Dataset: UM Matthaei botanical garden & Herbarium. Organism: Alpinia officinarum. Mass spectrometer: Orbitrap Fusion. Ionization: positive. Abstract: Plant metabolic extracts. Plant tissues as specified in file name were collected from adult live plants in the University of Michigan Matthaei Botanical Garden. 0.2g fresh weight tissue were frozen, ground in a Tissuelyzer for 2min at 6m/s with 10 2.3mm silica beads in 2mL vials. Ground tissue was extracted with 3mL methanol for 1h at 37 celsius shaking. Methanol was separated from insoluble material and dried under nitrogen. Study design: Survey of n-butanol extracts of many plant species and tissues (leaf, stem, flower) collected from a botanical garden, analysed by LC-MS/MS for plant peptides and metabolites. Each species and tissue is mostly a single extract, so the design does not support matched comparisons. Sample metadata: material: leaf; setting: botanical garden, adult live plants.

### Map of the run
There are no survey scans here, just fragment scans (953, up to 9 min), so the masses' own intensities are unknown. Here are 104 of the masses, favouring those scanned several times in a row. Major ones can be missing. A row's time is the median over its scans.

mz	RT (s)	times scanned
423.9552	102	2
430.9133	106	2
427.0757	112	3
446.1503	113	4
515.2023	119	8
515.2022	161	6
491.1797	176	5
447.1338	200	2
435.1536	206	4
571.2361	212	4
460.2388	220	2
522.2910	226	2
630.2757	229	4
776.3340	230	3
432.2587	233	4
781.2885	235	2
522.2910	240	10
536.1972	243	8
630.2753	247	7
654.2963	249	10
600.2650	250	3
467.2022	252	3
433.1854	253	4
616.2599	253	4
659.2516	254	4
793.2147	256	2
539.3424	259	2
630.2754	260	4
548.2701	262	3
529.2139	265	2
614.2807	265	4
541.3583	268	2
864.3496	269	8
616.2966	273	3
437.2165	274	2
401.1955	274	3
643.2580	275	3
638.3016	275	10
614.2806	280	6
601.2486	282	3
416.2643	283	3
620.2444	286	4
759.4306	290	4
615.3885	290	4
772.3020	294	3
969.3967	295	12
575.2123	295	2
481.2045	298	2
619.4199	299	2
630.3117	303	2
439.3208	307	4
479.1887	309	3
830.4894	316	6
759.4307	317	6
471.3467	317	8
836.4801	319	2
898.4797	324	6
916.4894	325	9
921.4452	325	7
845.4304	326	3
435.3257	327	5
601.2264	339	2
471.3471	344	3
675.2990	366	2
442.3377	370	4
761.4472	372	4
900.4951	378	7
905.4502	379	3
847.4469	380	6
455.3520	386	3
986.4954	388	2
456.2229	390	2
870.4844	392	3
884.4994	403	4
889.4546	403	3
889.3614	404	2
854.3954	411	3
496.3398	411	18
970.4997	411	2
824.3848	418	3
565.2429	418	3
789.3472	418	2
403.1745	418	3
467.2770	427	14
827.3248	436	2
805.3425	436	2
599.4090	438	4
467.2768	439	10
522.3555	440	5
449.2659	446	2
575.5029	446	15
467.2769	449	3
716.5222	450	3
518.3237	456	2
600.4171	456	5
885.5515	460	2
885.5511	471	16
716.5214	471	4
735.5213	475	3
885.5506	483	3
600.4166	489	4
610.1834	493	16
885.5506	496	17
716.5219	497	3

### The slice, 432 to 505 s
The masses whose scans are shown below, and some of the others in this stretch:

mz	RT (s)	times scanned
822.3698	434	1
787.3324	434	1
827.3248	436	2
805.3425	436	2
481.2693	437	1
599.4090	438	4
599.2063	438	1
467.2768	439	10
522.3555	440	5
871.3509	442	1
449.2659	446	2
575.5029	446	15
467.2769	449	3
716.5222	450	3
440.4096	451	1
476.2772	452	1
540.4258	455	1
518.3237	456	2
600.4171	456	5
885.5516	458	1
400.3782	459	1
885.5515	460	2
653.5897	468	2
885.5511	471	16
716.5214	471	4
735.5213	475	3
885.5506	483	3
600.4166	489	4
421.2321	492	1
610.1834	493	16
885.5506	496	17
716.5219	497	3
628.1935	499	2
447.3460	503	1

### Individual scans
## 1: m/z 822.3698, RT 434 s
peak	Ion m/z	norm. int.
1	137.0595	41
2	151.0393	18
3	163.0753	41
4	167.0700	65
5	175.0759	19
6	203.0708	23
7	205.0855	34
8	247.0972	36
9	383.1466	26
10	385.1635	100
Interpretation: Best ion formula, uncertain: C44H56NO14+. This ion alone may not settle the call.

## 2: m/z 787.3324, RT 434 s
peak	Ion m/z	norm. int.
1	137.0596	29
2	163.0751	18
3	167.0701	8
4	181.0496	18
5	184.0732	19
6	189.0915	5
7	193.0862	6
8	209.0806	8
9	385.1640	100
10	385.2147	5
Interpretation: Best ion formula, uncertain: C44H51O13+. This ion alone may not settle the call.

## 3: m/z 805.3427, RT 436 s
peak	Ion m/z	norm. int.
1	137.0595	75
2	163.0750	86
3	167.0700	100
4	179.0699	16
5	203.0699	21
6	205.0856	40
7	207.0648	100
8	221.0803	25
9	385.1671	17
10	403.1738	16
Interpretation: Best ion formula, uncertain: C44H53O14+.

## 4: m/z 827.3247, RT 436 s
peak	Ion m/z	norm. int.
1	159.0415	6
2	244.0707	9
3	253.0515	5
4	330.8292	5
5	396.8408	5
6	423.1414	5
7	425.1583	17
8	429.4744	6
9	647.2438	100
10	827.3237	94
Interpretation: Best ion formula, uncertain: C44H52NaO14+. This ion alone may not settle the call.

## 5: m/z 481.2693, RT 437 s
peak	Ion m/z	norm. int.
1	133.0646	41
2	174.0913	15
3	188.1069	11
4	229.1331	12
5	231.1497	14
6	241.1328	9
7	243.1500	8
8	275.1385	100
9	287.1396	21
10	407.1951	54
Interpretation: Tentative formulas, best first: C28H37N2O5+, score 0.56. If right, neutral C28H36N2O5, [M+H]+. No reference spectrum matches.

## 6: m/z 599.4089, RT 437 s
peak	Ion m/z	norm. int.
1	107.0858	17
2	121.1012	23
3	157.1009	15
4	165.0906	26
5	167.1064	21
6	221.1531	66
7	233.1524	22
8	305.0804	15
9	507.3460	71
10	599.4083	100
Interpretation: Ion formula C40H55O4+; adduct and structure open.

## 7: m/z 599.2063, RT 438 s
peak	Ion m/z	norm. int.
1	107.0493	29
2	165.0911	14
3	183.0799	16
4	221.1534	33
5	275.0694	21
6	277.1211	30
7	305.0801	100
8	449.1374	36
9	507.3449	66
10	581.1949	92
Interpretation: Precursor loses H2O to 581.1949. Small ions: 107.0493 C7H7O+. No formula scored well. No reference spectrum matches.

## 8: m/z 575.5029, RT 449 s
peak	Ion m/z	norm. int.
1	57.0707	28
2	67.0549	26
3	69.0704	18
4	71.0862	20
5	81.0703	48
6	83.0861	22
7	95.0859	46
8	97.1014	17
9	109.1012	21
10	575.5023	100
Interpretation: Ion formula C37H67O4+; adduct and structure open. Class: Glycerolipids.

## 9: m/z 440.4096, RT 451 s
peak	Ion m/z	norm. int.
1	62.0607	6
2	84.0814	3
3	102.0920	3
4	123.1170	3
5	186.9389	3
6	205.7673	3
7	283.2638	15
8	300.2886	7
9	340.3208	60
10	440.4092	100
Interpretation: Ion C27H54NO3+, likely [M+H]+ of C27H53NO3; structure open. Class: Fatty Acyls.
Possible structures for C27H53NO3 [M+H]+ (probability):
  CCCCCCCCCCCCCCCC(=O)OCCN1C(C)(C)CC(O)CC1(C)C (in silico) (20%)
  something else (80%)

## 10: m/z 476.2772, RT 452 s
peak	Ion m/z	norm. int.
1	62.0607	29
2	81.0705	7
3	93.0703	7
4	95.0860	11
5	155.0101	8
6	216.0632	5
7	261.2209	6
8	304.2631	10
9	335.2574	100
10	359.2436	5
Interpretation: Lipid: LPE 18:3 (C23H42NO7P, [M+H]+).

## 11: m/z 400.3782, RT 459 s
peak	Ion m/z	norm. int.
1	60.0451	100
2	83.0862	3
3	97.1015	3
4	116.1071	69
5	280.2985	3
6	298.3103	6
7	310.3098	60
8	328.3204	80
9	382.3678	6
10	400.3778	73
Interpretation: Formula only (level 4): C24H49NO3, [M+H]+.

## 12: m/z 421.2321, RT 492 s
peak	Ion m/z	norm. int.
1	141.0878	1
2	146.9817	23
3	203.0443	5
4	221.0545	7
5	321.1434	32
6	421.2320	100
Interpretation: Ion C18H39NaO7P+, likely [M+Na]+ of C18H39O7P; structure open. Class: Organic phosphoric acids and derivatives.
Possible structures for C18H39O7P [M+Na]+ (probability):
  Tri(butoxyethyl)phosphate, CCCCOCCOP(=O)(OCCOCCCC)OCCOCCCC (17%)
  something else (83%)

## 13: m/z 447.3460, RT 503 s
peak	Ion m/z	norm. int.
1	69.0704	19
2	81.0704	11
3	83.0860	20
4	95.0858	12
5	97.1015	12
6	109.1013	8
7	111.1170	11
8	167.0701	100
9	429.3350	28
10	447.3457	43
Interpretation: Ion formula C28H47O4+; adduct and structure open.

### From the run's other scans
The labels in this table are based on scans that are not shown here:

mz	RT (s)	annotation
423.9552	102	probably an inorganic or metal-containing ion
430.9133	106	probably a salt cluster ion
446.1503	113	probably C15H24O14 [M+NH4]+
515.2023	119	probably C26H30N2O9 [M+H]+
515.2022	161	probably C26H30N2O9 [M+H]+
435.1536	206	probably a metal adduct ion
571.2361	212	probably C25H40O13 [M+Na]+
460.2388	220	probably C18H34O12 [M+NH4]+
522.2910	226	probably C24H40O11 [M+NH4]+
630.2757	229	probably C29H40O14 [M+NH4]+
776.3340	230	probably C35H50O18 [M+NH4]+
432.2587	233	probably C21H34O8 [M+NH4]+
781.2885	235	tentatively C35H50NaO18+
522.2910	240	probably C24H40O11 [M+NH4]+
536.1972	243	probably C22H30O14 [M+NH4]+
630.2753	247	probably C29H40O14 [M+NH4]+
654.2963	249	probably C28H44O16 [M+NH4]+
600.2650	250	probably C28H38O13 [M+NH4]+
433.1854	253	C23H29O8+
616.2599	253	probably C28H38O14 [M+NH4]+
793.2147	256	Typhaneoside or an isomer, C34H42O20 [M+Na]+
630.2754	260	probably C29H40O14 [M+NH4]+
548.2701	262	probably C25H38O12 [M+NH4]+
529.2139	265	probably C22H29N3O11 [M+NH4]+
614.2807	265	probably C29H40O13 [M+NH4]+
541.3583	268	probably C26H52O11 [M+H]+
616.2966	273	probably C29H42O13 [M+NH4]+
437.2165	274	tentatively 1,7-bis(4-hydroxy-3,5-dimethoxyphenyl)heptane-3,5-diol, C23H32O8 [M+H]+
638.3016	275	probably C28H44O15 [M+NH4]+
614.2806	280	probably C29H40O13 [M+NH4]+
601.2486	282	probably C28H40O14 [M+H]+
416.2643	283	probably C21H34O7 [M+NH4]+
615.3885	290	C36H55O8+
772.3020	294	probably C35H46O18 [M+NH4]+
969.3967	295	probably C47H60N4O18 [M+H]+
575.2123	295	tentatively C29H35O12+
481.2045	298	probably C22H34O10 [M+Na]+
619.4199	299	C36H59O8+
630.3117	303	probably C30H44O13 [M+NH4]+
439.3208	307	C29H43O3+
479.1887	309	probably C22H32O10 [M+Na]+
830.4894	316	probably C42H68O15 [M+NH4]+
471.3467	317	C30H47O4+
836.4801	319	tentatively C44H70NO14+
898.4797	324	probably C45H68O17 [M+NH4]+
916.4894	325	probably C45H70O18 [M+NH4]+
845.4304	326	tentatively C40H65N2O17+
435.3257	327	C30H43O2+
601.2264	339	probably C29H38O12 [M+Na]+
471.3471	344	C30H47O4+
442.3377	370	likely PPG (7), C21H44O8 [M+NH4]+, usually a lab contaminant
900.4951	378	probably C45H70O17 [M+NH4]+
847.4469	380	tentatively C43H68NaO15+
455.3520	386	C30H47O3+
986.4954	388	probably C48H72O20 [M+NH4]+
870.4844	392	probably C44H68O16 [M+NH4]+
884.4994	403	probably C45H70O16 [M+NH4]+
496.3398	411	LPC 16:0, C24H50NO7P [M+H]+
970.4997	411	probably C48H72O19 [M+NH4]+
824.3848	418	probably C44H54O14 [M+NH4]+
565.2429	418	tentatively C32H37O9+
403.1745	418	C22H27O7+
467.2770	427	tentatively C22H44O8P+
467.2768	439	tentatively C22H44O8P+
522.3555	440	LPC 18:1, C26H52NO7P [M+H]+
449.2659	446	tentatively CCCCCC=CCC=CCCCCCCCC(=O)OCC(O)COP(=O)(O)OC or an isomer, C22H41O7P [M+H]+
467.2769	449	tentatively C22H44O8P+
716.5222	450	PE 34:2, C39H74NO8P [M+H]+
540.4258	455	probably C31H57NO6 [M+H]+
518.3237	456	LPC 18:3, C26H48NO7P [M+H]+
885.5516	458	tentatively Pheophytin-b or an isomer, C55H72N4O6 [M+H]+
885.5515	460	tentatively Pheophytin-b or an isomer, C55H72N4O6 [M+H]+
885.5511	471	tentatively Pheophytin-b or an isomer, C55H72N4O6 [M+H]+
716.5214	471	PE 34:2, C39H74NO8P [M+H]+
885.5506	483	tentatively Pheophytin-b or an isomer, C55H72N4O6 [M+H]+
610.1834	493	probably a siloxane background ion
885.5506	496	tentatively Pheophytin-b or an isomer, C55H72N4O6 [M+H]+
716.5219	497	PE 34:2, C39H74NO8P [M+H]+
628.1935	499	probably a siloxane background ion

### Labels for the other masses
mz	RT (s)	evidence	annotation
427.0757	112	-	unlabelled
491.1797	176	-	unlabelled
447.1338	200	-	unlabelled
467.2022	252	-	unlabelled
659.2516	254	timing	probably [M+Na]+ of the molecule that gives 654.2963 (C28H44O16)
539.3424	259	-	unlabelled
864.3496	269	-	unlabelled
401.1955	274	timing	probably [M+H-2H2O]+ of the molecule that gives 437.2165 (C23H32O8)
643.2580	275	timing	probably [M+Na]+ of the molecule that gives 638.3016 (C28H44O15)
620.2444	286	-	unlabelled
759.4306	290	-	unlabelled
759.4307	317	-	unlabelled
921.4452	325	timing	probably [M+Na]+ of the molecule that gives 916.4894 (C45H70O18)
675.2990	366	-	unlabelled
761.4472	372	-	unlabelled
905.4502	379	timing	probably [M+Na]+ of the molecule that gives 900.4951 (C45H70O17)
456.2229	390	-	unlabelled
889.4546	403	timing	probably [M+Na]+ of the molecule that gives 884.4994 (C45H70O16)
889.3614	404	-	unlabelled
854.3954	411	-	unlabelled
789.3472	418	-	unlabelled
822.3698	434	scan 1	tentatively C44H56NO14+
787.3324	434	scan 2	tentatively C44H51O13+
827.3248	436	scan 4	tentatively C44H52NaO14+
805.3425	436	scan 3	tentatively C44H53O14+
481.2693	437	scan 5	unlabelled
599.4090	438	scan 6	C40H55O4+
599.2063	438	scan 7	unlabelled
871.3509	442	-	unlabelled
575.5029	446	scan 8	C37H67O4+
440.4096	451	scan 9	probably C27H53NO3 [M+H]+
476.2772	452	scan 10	LPE 18:3, C23H42NO7P [M+H]+
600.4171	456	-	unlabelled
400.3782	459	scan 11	probably C24H49NO3 [M+H]+
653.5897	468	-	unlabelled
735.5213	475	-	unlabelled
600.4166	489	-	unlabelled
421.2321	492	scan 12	probably C18H39O7P [M+Na]+
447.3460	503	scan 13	C28H47O4+

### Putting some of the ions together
- At 249 s, 2 masses probably come from one molecule, C28H44O16: 654.2963 [M+NH4]+ and 659.2516 [M+Na]+.
- At 274 s, 2 masses probably come from one molecule, tentatively 1,7-bis(4-hydroxy-3,5-dimethoxyphenyl)heptane-3,5-diol (C23H32O8): 437.2165 [M+H]+ and 401.1955 [M+H-2H2O]+.
- At 275 s, 2 masses probably come from one molecule, C28H44O15: 638.3016 [M+NH4]+ and 643.2580 [M+Na]+.
- At 325 s, 2 masses probably come from one molecule, C45H70O18: 916.4894 [M+NH4]+ and 921.4452 [M+Na]+.
- At 378 s, 2 masses probably come from one molecule, C45H70O17: 900.4951 [M+NH4]+ and 905.4502 [M+Na]+.
- At 403 s, 2 masses probably come from one molecule, C45H70O16: 884.4994 [M+NH4]+ and 889.4546 [M+Na]+.